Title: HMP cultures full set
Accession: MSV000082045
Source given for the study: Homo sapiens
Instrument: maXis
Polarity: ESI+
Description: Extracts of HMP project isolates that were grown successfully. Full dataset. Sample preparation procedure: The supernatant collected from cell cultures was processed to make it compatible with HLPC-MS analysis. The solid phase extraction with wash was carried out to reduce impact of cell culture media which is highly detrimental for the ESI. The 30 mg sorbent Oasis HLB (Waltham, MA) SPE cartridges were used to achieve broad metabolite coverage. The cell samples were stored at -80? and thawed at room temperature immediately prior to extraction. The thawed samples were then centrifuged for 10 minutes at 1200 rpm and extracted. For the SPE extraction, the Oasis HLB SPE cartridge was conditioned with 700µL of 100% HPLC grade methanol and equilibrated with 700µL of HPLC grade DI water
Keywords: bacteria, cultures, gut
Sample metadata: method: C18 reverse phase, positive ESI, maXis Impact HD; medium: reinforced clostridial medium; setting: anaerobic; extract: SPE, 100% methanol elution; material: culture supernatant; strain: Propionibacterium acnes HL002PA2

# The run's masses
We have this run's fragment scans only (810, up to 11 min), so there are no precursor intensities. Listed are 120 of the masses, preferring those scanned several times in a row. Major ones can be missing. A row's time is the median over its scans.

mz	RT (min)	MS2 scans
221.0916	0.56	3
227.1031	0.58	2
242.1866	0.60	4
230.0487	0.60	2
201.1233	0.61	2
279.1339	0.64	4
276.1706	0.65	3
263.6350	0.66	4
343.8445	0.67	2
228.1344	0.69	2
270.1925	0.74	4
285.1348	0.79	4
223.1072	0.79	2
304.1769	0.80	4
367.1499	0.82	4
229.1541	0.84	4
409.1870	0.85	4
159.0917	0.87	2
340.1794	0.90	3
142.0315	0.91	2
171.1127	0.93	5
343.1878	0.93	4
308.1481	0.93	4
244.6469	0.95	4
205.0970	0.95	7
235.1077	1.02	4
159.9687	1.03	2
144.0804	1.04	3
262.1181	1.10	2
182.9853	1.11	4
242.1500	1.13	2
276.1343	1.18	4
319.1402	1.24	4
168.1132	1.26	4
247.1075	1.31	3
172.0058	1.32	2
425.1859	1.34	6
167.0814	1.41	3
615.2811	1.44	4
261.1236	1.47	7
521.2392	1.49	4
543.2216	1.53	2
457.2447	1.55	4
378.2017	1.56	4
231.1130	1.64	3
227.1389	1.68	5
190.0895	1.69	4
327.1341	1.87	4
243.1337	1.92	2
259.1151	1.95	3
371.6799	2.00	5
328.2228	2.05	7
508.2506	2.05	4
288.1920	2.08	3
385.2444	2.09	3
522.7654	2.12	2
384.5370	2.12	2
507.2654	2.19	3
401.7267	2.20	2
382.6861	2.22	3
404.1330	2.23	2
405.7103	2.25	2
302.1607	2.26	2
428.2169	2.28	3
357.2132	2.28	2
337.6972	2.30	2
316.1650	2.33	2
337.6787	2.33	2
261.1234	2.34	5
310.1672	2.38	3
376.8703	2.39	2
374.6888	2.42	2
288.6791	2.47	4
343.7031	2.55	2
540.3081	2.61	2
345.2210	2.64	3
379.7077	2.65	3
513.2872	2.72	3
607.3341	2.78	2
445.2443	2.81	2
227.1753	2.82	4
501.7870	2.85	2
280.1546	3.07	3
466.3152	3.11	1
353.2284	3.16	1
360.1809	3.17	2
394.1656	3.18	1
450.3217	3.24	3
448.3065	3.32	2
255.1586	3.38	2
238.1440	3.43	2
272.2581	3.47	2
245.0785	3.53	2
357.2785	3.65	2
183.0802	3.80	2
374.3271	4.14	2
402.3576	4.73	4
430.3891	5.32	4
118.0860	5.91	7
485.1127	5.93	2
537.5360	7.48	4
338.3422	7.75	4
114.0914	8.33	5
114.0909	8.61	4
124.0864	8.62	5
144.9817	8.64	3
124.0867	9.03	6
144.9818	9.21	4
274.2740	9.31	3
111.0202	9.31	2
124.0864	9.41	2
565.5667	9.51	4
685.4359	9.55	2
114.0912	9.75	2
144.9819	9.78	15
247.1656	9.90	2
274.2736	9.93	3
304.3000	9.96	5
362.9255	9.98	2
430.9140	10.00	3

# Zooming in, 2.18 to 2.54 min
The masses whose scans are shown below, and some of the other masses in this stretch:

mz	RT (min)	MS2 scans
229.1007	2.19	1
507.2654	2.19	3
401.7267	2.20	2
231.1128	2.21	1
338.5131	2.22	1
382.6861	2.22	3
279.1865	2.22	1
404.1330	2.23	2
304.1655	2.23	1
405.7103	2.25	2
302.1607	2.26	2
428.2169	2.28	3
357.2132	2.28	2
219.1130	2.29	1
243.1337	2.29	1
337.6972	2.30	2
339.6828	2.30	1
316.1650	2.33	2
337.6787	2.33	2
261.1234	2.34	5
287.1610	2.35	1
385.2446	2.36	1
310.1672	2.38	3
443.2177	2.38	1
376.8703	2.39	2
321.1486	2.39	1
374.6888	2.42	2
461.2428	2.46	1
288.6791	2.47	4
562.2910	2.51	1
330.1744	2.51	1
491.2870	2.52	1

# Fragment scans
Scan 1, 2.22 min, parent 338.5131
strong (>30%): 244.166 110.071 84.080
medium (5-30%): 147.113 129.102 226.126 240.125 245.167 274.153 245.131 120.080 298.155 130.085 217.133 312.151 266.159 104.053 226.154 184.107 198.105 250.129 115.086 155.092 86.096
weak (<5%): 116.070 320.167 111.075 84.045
Small ions: 115.086 C5H11N2O+, 86.096 C5H12N+, 84.080 C5H10N+. Often a marker: 84.080 (lysine or pipecolate immonium); isomers are possible.

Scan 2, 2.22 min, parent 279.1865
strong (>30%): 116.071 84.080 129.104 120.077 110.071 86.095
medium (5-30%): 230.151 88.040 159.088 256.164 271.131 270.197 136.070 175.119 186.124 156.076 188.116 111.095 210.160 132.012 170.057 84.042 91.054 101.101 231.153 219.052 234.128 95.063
Ion formula probably C19H23N2+. This scan alone may not settle the call. Some main peaks are unassigned, so the spectrum may be mixed.

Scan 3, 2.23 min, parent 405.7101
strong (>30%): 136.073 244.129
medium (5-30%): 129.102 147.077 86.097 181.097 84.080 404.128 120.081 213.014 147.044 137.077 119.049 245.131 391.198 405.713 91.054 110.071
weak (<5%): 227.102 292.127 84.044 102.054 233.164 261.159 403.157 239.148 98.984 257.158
Small ions: 120.081 C8H10N+, 91.054 C7H7+, 86.097 C5H12N+, 84.080 C5H10N+.

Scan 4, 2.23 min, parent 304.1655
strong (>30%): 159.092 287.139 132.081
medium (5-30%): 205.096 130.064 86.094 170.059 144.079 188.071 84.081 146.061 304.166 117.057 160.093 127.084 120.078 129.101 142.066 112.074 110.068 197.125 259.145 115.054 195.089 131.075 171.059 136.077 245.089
Tentatively tryptophylvaline, CC(C)C(NC(=O)C(N)Cc1c[nH]c2ccccc12)C(=O)O or a related isomer (C16H21N3O3, [M+H]+). Confidence 0.54. Class: Carboxylic acids and derivatives.
Assigned peaks: 84.081: C5H10N+; 115.054: C9H7+; 117.057: C8H7N+•; 129.101: C6H13N2O+; 130.064: C9H8N+; 132.081: C9H10N+; 146.061: C9H8NO+; 159.092: C10H11N2+; 170.059: C11H8NO+; 188.071: C11H10NO2+; 205.096: C11H13N2O2+ (C5H9NO lost); 259.145: C15H19N2O2+ (CH3NO lost); 287.139: C16H19N2O3+ (NH3 lost); 304.166: C16H22N3O3+ precursor

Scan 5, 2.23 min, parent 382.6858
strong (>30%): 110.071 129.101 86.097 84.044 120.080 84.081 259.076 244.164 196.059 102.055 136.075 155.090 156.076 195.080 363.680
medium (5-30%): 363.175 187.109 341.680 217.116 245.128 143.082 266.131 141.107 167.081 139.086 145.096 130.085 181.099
Small ions: 145.096 C6H13N2O2+, 120.080 C8H10N+, 102.055 C4H8NO2+, 86.097 C5H12N+, 84.081 C5H10N+, 84.044 C4H6NO+. Often a marker: 120.080 (phenylalanine immonium), 86.097 (leucine or isoleucine immonium), 84.081 (lysine or pipecolate immonium); isomers are possible.

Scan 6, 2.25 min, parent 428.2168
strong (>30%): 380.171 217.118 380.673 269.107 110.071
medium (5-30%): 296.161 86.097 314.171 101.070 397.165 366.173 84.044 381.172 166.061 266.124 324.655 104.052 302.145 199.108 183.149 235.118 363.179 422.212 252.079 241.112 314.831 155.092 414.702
Small ions: 101.070 C4H9N2O+, 86.097 C5H12N+, 84.044 C4H6NO+. Often a marker: 86.097 (leucine or isoleucine immonium); isomers are possible.

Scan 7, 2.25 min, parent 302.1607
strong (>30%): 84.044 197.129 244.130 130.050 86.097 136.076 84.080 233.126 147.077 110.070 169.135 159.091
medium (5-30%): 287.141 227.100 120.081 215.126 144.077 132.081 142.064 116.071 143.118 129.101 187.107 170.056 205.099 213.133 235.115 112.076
Small ions: 143.118 C7H15N2O+, 136.076 C8H10NO+, 132.081 C9H10N+, 120.081 C8H10N+, 116.071 C5H10NO2+, 112.076 C6H10NO+, 86.097 C5H12N+, 84.080 C5H10N+, 84.044 C4H6NO+. Often a marker: 136.076 (tyrosine immonium), 120.081 (phenylalanine immonium), 86.097 (leucine or isoleucine immonium); isomers are possible. Tentative formulas, best first: C15H20N5O2+ 0.11.

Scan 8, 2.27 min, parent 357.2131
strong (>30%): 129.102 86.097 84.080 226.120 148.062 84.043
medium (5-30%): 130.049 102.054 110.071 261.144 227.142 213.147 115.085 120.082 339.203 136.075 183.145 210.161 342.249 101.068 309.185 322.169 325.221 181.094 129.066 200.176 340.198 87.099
Ion C16H29N4O5+, likely [M+H]+ of C16H28N4O5; structure open. Confidence 0.85.
Assigned peaks: 84.080: C5H10N+; 86.097: C5H12N+; 102.054: C4H8NO2+; 110.071: C5H8N3+; 115.085: C5H11N2O+; 120.082: C8H10N+; 129.066: C5H9N2O2+; 129.102: C6H13N2O+; 130.049: C5H8NO3+; 136.075: C8H10NO+; 148.062: C8H8N2O+•; 200.176: C10H22N3O+; 227.142: C14H17N3+•; 261.144: C11H21N2O5+ (C5H8N2 lost); 339.203: C16H27N4O4+ (H2O lost)

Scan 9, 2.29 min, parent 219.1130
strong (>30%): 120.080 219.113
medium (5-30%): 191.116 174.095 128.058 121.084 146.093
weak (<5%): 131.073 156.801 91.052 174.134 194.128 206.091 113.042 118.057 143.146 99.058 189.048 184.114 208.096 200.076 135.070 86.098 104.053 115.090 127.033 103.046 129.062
Ion C12H15N2O2+, likely [M+H]+ of C12H14N2O2; structure open. Confidence 0.93. Class: Carboxylic acids and derivatives. This scan alone may not settle the call.
Structure candidates for C12H14N2O2 [M+H]+, most likely first: Cyclo(L-Phe-Ala), CC1NC(=O)C(Cc2ccccc2)NC1=O, p=0.40; none of these, p=0.60
Assigned peaks: 120.080: C8H10N+ (C4H5NO2 lost); 219.113: C12H15N2O2+ precursor

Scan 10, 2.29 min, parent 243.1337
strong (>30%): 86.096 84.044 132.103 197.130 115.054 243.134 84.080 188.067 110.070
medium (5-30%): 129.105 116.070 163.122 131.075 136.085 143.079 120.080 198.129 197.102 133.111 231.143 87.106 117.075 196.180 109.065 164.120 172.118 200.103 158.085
Ion C11H19N2O4+, likely [M+H]+ of C11H18N2O4; structure open.

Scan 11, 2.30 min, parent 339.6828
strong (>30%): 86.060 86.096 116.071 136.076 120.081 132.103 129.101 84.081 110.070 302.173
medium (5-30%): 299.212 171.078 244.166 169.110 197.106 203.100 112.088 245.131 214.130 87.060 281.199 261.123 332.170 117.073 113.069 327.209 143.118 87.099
Small ions: 132.103 C6H14NO2+, 120.081 C8H10N+, 116.071 C5H10NO2+, 86.096 C5H12N+, 86.060 C4H8NO+, 84.081 C5H10N+. Often a marker: 120.081 (phenylalanine immonium), 86.096 (leucine or isoleucine immonium), 84.081 (lysine or pipecolate immonium); isomers are possible.

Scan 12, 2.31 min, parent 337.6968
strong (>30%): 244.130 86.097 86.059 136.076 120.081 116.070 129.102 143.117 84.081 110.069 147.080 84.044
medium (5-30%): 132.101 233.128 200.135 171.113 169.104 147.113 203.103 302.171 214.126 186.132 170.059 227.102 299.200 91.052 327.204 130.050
Small ions: 136.076 C8H10NO+, 130.050 C5H8NO3+, 120.081 C8H10N+, 116.070 C5H10NO2+, 86.097 C5H12N+, 86.059 C4H8NO+, 84.081 C5H10N+, 84.044 C4H6NO+. Often a marker: 136.076 (tyrosine immonium), 120.081 (phenylalanine immonium), 86.097 (leucine or isoleucine immonium); isomers are possible.

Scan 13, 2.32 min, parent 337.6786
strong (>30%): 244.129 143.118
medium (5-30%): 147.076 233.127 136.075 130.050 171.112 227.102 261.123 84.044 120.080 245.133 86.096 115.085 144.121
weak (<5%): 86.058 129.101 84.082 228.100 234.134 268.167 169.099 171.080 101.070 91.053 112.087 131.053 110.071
Small ions: 130.050 C5H8NO3+, 115.085 C5H11N2O+, 86.096 C5H12N+, 84.044 C4H6NO+.

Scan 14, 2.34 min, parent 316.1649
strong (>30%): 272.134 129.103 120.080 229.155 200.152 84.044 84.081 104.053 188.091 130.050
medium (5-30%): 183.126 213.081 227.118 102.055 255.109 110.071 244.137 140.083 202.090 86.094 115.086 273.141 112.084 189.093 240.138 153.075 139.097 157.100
Small ions: 130.050 C5H8NO3+, 129.103 C6H13N2O+, 115.086 C5H11N2O+, 102.055 C4H8NO2+, 84.081 C5H10N+, 84.044 C4H6NO+. Often a marker: 84.081 (lysine or pipecolate immonium), 84.044 (glutamate or glutamine fragment); isomers are possible.

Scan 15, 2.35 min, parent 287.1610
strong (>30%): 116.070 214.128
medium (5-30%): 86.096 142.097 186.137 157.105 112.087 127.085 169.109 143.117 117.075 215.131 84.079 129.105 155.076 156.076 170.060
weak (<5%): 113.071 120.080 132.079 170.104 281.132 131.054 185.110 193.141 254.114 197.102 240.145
Small ions: 116.070 C5H10NO2+, 86.096 C5H12N+, 84.079 C5H10N+. Often a marker: 86.096 (leucine or isoleucine immonium); isomers are possible.

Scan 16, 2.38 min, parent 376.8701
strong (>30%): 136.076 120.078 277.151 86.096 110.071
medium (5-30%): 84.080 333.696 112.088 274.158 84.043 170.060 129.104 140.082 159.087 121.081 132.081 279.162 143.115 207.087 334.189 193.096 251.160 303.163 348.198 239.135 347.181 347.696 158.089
Small ions: 132.081 C9H10N+, 86.096 C5H12N+, 84.080 C5H10N+. Often a marker: 86.096 (leucine or isoleucine immonium), 84.080 (lysine or pipecolate immonium); isomers are possible.

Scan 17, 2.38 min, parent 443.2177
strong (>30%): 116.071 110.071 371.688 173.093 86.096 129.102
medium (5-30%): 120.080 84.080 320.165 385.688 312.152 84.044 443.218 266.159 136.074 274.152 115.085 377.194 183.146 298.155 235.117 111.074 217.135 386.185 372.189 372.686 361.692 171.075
Small ions: 116.071 C5H10NO2+, 115.085 C5H11N2O+, 86.096 C5H12N+, 84.080 C5H10N+, 84.044 C4H6NO+. Often a marker: 86.096 (leucine or isoleucine immonium), 84.080 (lysine or pipecolate immonium); isomers are possible.

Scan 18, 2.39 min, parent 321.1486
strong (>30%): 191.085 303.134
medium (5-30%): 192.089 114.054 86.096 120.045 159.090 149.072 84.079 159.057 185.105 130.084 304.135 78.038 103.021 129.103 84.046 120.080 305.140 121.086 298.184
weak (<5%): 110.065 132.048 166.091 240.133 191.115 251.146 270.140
Ion formula probably C13H25N2O5S+. Confidence 0.84.
Assigned peaks: 78.038: C2H8NS+; 86.096: C5H12N+; 103.021: C4H7OS+; 114.054: C5H8NO2+; 120.045: C7H6NO+; 120.080: C8H10N+; 121.086: C5H13O3+; 129.103: C6H13N2O+; 132.048: C5H10NOS+; 149.072: C8H9N2O+; 159.090: C10H11N2+; 191.085: C7H15N2O2S+; 303.134: C13H23N2O4S+ (H2O lost)

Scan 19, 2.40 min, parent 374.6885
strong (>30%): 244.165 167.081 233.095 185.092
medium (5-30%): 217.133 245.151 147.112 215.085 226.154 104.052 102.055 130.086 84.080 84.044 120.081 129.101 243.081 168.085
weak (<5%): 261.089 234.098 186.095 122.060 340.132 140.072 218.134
Small ions: 147.112 C6H15N2O2+, 130.086 C6H12NO2+, 120.081 C8H10N+, 102.055 C4H8NO2+, 84.080 C5H10N+, 84.044 C4H6NO+.

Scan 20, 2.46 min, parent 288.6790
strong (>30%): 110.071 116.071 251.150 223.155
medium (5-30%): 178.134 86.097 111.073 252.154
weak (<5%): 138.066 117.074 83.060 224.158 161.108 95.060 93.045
Small ions: 86.097 C5H12N+. Often a marker: 86.097 (leucine or isoleucine immonium); isomers are possible.

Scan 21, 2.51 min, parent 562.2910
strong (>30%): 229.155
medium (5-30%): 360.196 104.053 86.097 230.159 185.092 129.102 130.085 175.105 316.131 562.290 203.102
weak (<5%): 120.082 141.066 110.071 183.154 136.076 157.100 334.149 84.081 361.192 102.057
Ion C24H44N5O8S+, likely [M+H]+ of C24H43N5O8S; structure open. Confidence 0.88.
Assigned peaks: 86.097: C5H12N+; 104.053: C4H10NS+; 129.102: C6H13N2O+; 130.085: C6H12NO2+; 141.066: C6H9N2O2+; 185.092: C8H13N2O3+; 203.102: C8H15N2O4+; 229.155: C11H21N2O3+; 316.131: C13H22N3O4S+; 562.290: C24H44N5O8S+ precursor

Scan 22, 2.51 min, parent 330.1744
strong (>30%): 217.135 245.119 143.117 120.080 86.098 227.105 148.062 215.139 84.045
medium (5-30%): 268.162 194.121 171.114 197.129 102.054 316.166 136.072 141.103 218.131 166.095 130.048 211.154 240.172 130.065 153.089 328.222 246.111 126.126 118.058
Small ions: 130.065 C9H8N+, 120.080 C8H10N+, 102.054 C4H8NO2+, 84.045 C4H6NO+. Often a marker: 120.080 (phenylalanine immonium), 84.045 (glutamate or glutamine fragment); isomers are possible.

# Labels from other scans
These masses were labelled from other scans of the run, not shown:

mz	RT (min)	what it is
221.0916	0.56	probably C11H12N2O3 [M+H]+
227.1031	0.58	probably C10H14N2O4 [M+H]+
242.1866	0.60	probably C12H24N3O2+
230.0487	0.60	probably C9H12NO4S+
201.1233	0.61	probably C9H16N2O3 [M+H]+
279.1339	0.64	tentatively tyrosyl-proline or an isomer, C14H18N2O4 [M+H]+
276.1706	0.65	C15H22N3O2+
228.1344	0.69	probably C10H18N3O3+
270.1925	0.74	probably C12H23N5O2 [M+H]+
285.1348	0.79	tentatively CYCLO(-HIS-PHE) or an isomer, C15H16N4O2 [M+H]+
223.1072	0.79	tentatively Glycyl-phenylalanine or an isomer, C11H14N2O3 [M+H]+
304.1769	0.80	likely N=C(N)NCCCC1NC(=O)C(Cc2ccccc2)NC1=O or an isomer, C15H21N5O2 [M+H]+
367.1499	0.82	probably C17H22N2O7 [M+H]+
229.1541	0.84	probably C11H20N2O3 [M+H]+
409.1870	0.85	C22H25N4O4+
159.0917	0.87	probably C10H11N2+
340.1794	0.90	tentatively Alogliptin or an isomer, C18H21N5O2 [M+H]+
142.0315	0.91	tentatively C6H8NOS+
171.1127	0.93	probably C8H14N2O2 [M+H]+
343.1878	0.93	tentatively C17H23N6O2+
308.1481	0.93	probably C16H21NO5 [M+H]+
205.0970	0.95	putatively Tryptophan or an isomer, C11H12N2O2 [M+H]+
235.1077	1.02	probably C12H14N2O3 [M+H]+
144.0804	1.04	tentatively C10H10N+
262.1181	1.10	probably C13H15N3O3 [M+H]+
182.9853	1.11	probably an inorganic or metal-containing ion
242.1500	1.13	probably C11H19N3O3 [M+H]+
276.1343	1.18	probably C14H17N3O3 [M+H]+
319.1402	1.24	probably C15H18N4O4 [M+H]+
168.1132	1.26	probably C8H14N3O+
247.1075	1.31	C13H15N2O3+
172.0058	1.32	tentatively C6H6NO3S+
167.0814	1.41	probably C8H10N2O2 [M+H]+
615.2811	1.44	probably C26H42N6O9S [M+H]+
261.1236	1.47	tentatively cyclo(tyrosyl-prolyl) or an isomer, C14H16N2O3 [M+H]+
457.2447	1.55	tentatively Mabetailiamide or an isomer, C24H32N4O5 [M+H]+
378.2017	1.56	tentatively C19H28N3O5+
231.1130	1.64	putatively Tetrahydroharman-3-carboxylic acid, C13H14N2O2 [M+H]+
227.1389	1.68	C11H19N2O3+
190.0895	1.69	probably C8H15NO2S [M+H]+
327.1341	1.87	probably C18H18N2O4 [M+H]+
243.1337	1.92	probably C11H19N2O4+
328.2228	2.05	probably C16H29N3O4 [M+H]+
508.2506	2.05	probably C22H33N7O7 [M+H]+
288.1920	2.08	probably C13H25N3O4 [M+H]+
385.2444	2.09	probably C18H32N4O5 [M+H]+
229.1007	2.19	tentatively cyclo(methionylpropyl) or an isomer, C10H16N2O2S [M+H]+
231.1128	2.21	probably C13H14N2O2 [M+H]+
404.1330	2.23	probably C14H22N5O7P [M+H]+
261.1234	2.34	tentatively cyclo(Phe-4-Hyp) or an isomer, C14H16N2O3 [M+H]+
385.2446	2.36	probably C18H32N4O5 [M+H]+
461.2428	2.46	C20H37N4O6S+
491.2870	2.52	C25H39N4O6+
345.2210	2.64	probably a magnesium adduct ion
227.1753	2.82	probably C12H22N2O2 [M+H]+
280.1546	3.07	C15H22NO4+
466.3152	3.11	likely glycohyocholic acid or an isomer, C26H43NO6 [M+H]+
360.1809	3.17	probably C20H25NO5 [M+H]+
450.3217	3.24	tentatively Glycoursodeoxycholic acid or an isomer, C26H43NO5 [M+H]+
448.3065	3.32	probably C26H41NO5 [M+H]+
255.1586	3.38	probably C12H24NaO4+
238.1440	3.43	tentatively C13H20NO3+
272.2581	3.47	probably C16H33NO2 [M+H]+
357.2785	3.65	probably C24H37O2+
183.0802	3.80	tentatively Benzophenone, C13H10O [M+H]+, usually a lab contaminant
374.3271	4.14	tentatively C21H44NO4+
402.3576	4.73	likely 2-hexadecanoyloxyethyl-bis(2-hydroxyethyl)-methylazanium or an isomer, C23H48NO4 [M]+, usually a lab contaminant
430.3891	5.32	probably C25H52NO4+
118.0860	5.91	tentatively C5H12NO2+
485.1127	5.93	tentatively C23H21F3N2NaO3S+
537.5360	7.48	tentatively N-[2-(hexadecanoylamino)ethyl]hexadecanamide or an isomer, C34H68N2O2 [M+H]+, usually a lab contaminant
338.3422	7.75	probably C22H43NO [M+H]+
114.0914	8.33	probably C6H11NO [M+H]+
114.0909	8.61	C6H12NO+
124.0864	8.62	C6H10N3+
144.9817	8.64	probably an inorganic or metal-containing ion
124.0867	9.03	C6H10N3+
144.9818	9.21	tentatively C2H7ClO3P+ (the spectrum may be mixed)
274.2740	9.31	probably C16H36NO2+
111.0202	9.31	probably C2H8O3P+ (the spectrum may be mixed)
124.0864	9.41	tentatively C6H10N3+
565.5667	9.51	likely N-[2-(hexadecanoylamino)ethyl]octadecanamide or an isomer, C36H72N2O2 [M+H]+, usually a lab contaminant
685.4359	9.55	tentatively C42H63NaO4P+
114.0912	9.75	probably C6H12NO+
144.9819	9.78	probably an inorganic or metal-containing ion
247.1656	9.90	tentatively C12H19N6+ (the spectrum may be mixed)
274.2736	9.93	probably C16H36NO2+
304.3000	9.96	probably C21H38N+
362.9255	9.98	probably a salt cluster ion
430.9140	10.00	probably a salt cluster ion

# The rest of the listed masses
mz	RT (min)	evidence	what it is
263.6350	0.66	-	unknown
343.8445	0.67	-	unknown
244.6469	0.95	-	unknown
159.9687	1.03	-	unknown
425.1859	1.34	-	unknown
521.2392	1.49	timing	probably [2M+H]+ of the molecule that gives 261.1236 (tentatively cyclo(tyrosyl-prolyl) or an isomer)
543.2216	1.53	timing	probably [2M+Na]+ of the molecule that gives 261.1236 (tentatively cyclo(tyrosyl-prolyl) or an isomer)
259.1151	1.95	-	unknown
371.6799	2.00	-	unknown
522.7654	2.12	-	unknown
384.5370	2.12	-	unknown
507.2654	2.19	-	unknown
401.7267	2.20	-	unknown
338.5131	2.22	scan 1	unknown
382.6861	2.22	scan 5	unknown
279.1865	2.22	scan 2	tentatively C19H23N2+ (the spectrum may be mixed)
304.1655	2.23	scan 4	tentatively tryptophylvaline or an isomer, C16H21N3O3 [M+H]+
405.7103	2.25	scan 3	unknown
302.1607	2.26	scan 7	unknown
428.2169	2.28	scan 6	unknown
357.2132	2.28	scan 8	probably C16H28N4O5 [M+H]+
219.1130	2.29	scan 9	probably C12H14N2O2 [M+H]+
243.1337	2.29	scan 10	probably C11H18N2O4 [M+H]+
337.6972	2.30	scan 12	unknown
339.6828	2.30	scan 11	unknown
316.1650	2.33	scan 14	unknown
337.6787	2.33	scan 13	unknown
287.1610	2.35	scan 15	unknown
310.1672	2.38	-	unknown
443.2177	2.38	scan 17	unknown
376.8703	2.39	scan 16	unknown
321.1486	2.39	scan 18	tentatively C13H25N2O5S+
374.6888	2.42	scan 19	unknown
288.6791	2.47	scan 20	unknown
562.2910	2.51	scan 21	probably C24H43N5O8S [M+H]+
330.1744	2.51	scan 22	unknown
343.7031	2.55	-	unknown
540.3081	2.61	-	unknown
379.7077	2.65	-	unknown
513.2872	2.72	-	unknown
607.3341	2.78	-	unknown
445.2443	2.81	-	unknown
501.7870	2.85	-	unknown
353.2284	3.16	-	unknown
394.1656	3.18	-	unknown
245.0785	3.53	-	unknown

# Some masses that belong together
- At 1.47 min, 3 masses probably come from one molecule, tentatively cyclo(tyrosyl-prolyl) or an isomer (C14H16N2O3): 261.1236 [M+H]+, 521.2392 [2M+H]+ and 543.2216 [2M+Na]+.